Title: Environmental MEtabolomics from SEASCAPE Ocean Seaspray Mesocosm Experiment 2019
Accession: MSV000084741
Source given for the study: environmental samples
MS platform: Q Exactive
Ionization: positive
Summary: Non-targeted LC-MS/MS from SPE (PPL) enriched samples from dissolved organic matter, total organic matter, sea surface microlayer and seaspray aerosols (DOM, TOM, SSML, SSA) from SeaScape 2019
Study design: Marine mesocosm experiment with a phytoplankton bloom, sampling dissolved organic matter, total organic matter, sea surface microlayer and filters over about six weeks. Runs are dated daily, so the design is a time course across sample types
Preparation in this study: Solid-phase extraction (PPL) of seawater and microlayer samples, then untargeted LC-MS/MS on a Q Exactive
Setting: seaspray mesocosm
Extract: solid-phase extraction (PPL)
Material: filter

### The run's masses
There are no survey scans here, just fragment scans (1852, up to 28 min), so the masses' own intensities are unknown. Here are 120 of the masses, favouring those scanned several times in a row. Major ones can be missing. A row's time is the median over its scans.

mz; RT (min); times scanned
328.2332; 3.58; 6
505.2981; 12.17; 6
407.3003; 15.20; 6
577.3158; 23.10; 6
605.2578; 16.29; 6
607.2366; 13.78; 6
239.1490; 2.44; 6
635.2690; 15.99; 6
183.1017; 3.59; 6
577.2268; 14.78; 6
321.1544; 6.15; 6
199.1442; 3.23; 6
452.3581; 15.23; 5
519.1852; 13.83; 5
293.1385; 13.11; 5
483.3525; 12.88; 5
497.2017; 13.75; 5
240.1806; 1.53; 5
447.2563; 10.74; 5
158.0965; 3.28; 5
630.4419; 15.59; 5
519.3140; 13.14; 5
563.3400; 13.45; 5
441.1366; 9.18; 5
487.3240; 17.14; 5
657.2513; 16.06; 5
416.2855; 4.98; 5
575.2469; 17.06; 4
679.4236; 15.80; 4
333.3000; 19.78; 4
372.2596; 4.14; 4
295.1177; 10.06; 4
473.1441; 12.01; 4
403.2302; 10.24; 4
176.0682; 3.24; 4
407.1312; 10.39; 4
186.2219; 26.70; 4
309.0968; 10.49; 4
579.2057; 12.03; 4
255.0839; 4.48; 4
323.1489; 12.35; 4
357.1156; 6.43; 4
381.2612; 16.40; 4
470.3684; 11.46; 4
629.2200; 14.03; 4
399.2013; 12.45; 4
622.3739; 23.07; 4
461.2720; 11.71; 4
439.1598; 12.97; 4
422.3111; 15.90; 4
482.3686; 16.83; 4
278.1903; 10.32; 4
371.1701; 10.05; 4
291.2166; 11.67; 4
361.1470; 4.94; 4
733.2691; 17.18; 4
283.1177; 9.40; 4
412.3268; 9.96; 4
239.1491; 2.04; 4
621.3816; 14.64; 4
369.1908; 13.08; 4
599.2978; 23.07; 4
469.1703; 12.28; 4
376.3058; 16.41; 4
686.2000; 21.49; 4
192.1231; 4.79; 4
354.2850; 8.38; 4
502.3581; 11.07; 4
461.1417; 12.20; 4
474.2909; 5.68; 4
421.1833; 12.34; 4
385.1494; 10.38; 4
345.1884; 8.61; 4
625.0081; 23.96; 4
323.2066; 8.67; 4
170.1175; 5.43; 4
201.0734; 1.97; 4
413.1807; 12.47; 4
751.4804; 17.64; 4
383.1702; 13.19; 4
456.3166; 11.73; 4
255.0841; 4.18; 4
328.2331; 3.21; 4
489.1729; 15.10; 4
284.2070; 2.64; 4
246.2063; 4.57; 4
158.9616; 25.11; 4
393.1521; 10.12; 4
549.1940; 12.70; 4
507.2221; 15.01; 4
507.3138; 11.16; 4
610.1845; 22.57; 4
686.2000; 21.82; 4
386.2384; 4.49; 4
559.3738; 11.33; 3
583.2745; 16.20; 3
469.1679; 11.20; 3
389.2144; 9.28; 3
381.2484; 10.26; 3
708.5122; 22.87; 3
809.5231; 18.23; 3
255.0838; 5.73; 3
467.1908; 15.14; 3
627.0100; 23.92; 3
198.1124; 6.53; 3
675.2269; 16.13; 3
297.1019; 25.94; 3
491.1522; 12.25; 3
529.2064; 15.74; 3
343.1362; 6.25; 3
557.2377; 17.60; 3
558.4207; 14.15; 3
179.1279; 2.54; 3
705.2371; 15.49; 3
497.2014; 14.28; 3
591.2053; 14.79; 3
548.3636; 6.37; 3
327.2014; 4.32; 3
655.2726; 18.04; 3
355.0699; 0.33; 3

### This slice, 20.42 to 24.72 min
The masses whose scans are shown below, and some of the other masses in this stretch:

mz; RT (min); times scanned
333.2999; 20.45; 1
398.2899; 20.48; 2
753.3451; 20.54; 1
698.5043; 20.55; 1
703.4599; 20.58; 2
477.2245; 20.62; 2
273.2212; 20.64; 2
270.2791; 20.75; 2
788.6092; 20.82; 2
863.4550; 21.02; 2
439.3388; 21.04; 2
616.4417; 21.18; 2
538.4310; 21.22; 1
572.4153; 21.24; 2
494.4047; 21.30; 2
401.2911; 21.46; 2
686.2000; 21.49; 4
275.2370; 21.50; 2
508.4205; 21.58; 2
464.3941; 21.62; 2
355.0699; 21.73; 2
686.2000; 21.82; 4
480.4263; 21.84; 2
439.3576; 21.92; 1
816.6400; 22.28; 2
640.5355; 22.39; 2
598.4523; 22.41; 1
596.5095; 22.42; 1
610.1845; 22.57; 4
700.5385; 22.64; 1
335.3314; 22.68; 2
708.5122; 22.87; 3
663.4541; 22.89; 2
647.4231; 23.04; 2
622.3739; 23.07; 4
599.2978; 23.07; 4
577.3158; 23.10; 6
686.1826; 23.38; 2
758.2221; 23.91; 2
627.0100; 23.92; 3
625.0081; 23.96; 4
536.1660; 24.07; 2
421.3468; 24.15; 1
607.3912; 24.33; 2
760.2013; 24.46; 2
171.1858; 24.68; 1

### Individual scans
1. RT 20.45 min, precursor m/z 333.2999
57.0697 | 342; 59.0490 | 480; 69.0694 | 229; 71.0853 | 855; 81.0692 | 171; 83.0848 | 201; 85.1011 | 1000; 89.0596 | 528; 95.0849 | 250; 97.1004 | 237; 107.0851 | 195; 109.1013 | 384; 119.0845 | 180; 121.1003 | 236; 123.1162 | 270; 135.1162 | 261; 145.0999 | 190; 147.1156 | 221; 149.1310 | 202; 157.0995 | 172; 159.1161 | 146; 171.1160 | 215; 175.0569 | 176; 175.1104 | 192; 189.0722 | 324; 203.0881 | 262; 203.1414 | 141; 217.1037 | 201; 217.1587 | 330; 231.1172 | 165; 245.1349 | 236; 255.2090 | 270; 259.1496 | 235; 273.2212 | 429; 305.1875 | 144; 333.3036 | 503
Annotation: Ion formula C19H41O4+; adduct and structure open.
Candidates for C19H40O4 [M+H]+, with the chance of each:
- 0.07 1-O-(2R-hydroxy-hexadecyl)-glycerol, CCCCCCCCCCCCCCC(O)COCC(O)CO
- 0.06 nonadecane-1,2,3,4-tetrol, CCCCCCCCCCCCCCCC(O)C(O)C(O)CO
- 0.05 2,2-bis(hydroxymethyl)heptadecane-1,3-diol, CCCCCCCCCCCCCCC(O)C(CO)(CO)CO
- 0.82 other
Assigned peaks:
- 57.0697 C4H9+
- 59.0490 C3H7O+
- 69.0694 C5H9+
- 71.0853 C5H11+
- 81.0692 C6H9+
- 83.0848 C6H11+
- 85.1011 C6H13+
- 95.0849 C7H11+
- 97.1004 C7H13+
- 107.0851 C8H11+
- 109.1013 C8H13+
- 119.0845 C9H11+
- 121.1003 C9H13+
- 123.1162 C9H15+
- 135.1162 C10H15+
- 333.3036 C19H41O4+ (precursor)

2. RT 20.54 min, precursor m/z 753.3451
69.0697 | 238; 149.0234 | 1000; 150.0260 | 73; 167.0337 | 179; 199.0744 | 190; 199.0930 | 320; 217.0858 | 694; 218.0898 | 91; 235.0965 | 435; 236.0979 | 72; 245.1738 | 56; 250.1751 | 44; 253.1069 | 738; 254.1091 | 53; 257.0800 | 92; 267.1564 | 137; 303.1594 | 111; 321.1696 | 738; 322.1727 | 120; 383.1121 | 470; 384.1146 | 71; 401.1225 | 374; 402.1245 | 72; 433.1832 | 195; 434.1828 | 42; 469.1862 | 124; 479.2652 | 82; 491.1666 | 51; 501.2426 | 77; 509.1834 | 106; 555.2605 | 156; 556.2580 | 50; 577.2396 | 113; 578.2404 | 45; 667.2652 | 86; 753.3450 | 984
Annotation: Small ions: 69.0697 C5H9+.

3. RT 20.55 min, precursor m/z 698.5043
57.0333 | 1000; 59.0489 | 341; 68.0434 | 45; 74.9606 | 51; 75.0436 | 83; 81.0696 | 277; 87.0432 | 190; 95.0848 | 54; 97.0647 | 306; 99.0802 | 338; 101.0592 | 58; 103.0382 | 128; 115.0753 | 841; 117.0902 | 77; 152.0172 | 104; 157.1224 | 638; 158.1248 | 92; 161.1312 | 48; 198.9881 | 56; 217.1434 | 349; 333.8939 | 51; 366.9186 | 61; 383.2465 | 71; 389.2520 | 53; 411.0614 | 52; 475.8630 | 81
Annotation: Best ion formula, uncertain: C35H72NO12+.
Assigned peaks:
- 57.0333 C3H5O+
- 59.0489 C3H7O+
- 75.0436 C3H7O2+
- 81.0696 C6H9+
- 87.0432 C4H7O2+
- 95.0848 C7H11+
- 97.0647 C6H9O+
- 99.0802 C6H11O+
- 101.0592 C5H9O2+
- 103.0382 C4H7O3+
- 115.0753 C6H11O2+
- 117.0902 C6H13O2+
- 157.1224 C9H17O2+
- 217.1434 C11H21O4+

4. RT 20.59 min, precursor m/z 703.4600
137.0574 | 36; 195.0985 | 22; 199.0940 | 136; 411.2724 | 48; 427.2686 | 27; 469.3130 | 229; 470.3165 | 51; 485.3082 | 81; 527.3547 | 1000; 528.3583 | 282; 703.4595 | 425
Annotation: Unknown.

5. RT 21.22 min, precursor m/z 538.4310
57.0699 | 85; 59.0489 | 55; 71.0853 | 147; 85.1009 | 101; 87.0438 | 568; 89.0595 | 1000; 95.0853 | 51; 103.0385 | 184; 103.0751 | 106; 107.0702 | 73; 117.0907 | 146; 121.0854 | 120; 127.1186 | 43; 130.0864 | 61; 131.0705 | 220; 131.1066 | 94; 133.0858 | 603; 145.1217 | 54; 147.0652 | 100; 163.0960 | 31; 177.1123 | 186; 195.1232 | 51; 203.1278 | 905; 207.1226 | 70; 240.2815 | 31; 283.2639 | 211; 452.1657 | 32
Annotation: Best ion formula, uncertain: C28H60NO8+. This spectrum alone may not be enough to confirm it.
Candidates for C28H56O8 [M+NH4]+, with the chance of each:
- 0.39 CCCCCCCCCCCCCCCC(=O)OCCOCCOCCOCCOCCOCCO
- 0.61 other
Assigned peaks:
- 57.0699 C4H9+
- 59.0489 C3H7O+
- 71.0853 C5H11+
- 85.1009 C6H13+
- 87.0438 C4H7O2+
- 95.0853 C7H11+
- 103.0385 C4H7O3+
- 103.0751 C5H11O2+
- 107.0702 C4H11O3+
- 117.0907 C6H13O2+
- 121.0854 C5H13O3+
- 131.0705 C6H11O3+
- 131.1066 C7H15O2+
- 145.1217 C8H17O2+
- 147.0652 C6H11O4+
- 195.1232 C8H19O5+
- 203.1278 C10H19O4+
- 207.1226 C9H19O5+
- 283.2639 C18H35O2+

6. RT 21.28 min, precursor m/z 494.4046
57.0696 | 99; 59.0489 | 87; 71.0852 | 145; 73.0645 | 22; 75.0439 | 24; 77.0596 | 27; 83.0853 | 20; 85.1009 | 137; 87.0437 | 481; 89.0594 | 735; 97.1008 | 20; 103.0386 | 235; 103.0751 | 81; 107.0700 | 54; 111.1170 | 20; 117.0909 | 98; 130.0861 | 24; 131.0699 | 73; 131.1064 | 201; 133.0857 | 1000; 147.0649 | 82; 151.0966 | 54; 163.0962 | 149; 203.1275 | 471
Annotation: Candidate ion formulas, none certain: C26H56NO7+, score 0.78. The first would be C26H52O7 as [M+NH4]+. Under C26H56NO7+: fragments: 203.1275 C10H19O4+, 163.0962 C7H15O4+, 151.0966 C6H15O4+, 147.0649 C6H11O4+, 131.1064 C7H15O2+, 131.0699 C6H11O3+, 117.0909 C6H13O2+, 107.0700 C4H11O3+, 103.0751 C5H11O2+, 103.0386 C4H7O3+, 87.0437 C4H7O2+, 85.1009 C6H13+, 71.0852 C5H11+, 59.0489 C3H7O+, 57.0696 C4H9+.

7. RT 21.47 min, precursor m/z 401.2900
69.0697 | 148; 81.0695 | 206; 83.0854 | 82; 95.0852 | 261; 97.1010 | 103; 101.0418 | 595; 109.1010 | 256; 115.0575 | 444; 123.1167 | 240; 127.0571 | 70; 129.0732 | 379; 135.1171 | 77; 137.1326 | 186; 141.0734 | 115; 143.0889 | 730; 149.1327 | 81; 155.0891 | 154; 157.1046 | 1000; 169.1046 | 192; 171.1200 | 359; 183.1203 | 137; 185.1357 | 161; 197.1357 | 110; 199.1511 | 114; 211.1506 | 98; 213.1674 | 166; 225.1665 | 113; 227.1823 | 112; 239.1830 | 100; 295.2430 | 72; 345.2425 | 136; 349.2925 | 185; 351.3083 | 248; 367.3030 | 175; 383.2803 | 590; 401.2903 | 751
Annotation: Precursor loses H2O to 383.2803, H2S to 367.3030. Small ions: 149.1327 C11H17+, 137.1326 C10H17+, 135.1171 C10H15+, 123.1167 C9H15+, 109.1010 C8H13+, 97.1010 C7H13+, 95.0852 C7H11+, 83.0854 C6H11+, 81.0695 C6H9+, 69.0697 C5H9+.

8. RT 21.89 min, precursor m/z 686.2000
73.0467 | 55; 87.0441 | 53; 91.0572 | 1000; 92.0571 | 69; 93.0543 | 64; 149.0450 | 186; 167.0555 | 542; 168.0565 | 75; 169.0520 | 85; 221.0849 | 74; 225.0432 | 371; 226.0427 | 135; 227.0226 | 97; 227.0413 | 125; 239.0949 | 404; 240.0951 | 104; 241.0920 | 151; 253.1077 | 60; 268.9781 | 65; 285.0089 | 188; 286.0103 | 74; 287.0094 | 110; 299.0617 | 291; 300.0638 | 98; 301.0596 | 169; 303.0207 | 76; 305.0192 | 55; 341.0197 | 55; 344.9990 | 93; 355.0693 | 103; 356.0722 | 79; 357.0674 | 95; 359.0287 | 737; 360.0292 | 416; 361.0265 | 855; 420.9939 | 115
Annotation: Small ions: 93.0543 C3H9O3+, 87.0441 C4H7O2+.

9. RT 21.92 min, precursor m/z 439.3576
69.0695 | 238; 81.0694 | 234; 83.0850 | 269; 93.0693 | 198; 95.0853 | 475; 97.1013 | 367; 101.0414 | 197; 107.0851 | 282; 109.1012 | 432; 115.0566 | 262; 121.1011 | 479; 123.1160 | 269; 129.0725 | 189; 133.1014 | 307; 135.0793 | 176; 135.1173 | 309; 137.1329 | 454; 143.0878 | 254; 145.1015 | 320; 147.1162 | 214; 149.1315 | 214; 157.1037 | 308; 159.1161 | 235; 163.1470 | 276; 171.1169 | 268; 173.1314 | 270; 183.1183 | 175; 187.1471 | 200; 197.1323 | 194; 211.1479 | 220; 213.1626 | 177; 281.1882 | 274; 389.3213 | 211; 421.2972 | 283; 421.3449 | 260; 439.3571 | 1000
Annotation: Ion formula C30H47O2+; adduct and structure open. Class: Prenol lipids.
Assigned peaks:
- 69.0695 C5H9+
- 81.0694 C6H9+
- 83.0850 C6H11+
- 93.0693 C7H9+
- 95.0853 C7H11+
- 97.1013 C7H13+
- 107.0851 C8H11+
- 109.1012 C8H13+
- 121.1011 C9H13+
- 123.1160 C9H15+
- 133.1014 C10H13+
- 135.1173 C10H15+
- 137.1329 C10H17+
- 145.1015 C11H13+
- 147.1162 C11H15+
- 149.1315 C11H17+
- 159.1161 C12H15+
- 171.1169 C13H15+
- 173.1314 C13H17+
- 187.1471 C14H19+
- 197.1323 C15H17+
- 211.1479 C16H19+
- 389.3213 C29H41+
- 421.3449 C30H45O+ (H2O lost)
- 439.3571 C30H47O2+ (precursor)

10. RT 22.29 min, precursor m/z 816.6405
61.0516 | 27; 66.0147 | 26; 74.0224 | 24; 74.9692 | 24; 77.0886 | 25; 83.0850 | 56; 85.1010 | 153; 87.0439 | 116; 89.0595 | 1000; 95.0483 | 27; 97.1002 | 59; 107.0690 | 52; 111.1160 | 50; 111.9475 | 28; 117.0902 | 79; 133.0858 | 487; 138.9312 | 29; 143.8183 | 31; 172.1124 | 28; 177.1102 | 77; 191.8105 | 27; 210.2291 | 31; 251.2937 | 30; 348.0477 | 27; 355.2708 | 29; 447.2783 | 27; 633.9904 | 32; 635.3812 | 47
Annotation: Likely formula C42H86O13 ([M+NH4]+, ion C42H90NO13+). Class: Organooxygen compounds.
Candidates for C42H86O13 [M+NH4]+, with the chance of each:
- 0.48 CCCCCCCCCCCCCCCCCCOCCOCCOCCOCCOCCOCCOCCOCCOCCOCCOCCOCCO
- 0.03 CCCCCCCCC(CCCCCCCC)COCCOCCOCCOCCOCCOCCOCCOCCOCCOCCOCCOCCO
- 0.49 other
Assigned peaks:
- 83.0850 C6H11+
- 85.1010 C6H13+
- 87.0439 C4H7O2+
- 89.0595 C4H9O2+
- 97.1002 C7H13+
- 111.1160 C8H15+
- 117.0902 C6H13O2+
- 133.0858 C6H13O3+

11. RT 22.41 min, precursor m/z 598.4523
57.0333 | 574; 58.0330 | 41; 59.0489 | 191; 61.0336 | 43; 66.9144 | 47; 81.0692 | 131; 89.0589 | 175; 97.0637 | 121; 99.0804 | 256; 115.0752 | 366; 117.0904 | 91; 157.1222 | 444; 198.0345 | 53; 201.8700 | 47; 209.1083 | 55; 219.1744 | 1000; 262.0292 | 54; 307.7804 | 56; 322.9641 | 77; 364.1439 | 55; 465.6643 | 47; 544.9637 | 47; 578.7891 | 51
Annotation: Small ions: 157.1222 C9H17O2+, 115.0752 C6H11O2+, 99.0804 C6H11O+, 59.0489 C3H7O+, 57.0333 C3H5O+.

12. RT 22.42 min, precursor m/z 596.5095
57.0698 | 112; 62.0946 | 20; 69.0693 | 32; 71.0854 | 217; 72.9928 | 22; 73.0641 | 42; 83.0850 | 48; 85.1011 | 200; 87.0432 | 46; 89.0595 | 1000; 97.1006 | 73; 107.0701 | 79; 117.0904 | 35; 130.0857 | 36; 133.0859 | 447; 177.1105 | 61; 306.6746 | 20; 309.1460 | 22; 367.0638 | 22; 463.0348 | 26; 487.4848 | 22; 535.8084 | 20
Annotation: Likely formula C32H66O8 ([M+NH4]+, ion C32H70NO8+). Class: Organooxygen compounds.
Candidates for C32H66O8 [M+NH4]+, with the chance of each:
- 0.51 CCCCCCCCCCCCCCCCCCOCCOCCOCCOCCOCCOCCOCCO
- 0.49 other
Assigned peaks:
- 57.0698 C4H9+
- 71.0854 C5H11+
- 73.0641 C4H9O+
- 83.0850 C6H11+
- 85.1011 C6H13+
- 87.0432 C4H7O2+
- 97.1006 C7H13+
- 107.0701 C4H11O3+

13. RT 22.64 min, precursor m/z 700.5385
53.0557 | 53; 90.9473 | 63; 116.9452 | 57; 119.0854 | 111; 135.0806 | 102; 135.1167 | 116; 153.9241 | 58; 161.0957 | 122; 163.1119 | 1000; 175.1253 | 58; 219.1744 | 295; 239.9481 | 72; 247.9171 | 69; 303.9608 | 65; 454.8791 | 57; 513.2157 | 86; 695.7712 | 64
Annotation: Small ions: 163.1119 C11H15O+, 135.1167 C10H15+, 135.0806 C9H11O+, 119.0854 C9H11+.

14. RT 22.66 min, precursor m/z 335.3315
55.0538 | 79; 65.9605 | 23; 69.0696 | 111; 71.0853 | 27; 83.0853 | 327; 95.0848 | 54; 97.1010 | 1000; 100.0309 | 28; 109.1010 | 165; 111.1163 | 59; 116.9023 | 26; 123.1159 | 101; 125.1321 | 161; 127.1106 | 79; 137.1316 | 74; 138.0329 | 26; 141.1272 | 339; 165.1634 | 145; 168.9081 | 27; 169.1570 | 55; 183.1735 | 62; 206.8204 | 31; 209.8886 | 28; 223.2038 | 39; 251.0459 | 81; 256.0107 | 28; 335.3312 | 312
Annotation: Ion formula C23H43O+; adduct and structure open.
Assigned peaks:
- 55.0538 C4H7+
- 69.0696 C5H9+
- 83.0853 C6H11+
- 95.0848 C7H11+
- 97.1010 C7H13+
- 109.1010 C8H13+
- 111.1163 C8H15+
- 123.1159 C9H15+
- 125.1321 C9H17+
- 137.1316 C10H17+ (C13H26O lost)
- 141.1272 C9H17O+ (C14H26 lost)
- 165.1634 C12H21+ (C11H22O lost)
- 183.1735 C12H23O+ (C11H20 lost)
- 335.3312 C23H43O+ (precursor)

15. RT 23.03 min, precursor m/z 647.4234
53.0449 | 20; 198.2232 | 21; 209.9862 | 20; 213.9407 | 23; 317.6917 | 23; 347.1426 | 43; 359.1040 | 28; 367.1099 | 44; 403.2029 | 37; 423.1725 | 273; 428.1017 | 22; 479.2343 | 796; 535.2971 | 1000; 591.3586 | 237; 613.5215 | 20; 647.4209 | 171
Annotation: Candidate ion formulas, none certain: C41H60O4P+, score 0.10.

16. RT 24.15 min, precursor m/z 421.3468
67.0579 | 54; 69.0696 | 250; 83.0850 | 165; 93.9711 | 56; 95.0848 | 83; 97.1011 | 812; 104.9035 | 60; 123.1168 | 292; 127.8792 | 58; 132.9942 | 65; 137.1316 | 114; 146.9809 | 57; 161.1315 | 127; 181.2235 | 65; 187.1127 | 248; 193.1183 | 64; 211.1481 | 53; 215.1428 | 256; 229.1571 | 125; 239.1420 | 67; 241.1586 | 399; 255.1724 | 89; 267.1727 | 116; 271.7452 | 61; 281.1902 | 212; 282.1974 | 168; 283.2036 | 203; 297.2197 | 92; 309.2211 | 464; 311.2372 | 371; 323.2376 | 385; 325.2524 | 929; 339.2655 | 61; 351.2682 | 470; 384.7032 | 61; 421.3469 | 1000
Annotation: Ion formula C30H45O+; adduct and structure open.
Assigned peaks:
- 69.0696 C5H9+
- 83.0850 C6H11+
- 95.0848 C7H11+
- 97.1011 C7H13+
- 123.1168 C9H15+
- 137.1316 C10H17+
- 161.1315 C12H17+
- 211.1481 C16H19+
- 215.1428 C15H19O+
- 239.1420 C17H19O+ (C13H26 lost)
- 241.1586 C17H21O+ (C13H24 lost)
- 281.1902 C20H25O+ (C10H20 lost)
- 282.1974 C20H26O+•
- 309.2211 C22H29O+ (C8H16 lost)
- 311.2372 C22H31O+ (C8H14 lost)
- 323.2376 C23H31O+ (C7H14 lost)
- 325.2524 C23H33O+ (C7H12 lost)
- 351.2682 C25H35O+ (C5H10 lost)
- 421.3469 C30H45O+ (precursor)

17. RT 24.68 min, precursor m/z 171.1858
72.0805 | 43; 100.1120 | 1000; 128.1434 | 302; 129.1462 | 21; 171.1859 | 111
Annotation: Ion formula C10H23N2+; adduct and structure open.
Assigned peaks:
- 72.0805 C4H10N+ (C6H13N lost)
- 100.1120 C6H14N+ (C4H9N lost)
- 128.1434 C8H18N+ (C2H5N lost)
- 171.1859 C10H23N2+ (precursor)

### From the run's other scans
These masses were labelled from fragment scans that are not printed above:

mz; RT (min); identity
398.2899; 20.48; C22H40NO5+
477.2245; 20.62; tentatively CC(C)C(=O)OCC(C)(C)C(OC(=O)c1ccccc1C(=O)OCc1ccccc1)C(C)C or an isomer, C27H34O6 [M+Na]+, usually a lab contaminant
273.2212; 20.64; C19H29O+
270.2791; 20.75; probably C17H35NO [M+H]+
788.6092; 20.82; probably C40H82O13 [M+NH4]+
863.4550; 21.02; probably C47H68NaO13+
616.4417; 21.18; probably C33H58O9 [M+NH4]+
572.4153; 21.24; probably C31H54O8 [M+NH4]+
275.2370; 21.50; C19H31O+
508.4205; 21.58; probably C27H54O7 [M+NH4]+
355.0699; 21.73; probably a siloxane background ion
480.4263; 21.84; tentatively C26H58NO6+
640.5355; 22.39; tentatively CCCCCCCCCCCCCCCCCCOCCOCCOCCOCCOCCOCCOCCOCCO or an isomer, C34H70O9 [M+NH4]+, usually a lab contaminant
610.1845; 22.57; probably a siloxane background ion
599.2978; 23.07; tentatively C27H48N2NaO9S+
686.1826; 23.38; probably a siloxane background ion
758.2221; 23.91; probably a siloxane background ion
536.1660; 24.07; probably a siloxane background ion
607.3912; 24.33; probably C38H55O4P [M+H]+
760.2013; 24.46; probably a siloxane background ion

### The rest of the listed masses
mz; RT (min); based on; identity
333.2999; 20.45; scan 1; C19H41O4+
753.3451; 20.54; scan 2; unlabelled
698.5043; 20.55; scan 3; tentatively C35H72NO12+
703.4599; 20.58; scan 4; unlabelled
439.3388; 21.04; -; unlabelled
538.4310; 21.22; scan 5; tentatively C28H60NO8+
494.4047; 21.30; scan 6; unlabelled
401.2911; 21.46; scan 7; unlabelled
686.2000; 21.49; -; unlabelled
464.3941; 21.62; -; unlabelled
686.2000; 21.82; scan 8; unlabelled
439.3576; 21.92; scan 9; C30H47O2+
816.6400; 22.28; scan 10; probably C42H86O13 [M+NH4]+
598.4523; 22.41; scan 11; unlabelled
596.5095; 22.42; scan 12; probably C32H66O8 [M+NH4]+
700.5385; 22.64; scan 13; unlabelled
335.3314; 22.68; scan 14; C23H43O+
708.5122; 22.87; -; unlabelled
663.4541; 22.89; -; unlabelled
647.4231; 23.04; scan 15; unlabelled
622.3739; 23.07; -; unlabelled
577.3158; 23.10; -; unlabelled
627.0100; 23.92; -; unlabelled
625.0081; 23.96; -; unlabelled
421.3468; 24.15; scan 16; C30H45O+
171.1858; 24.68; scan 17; C10H23N2+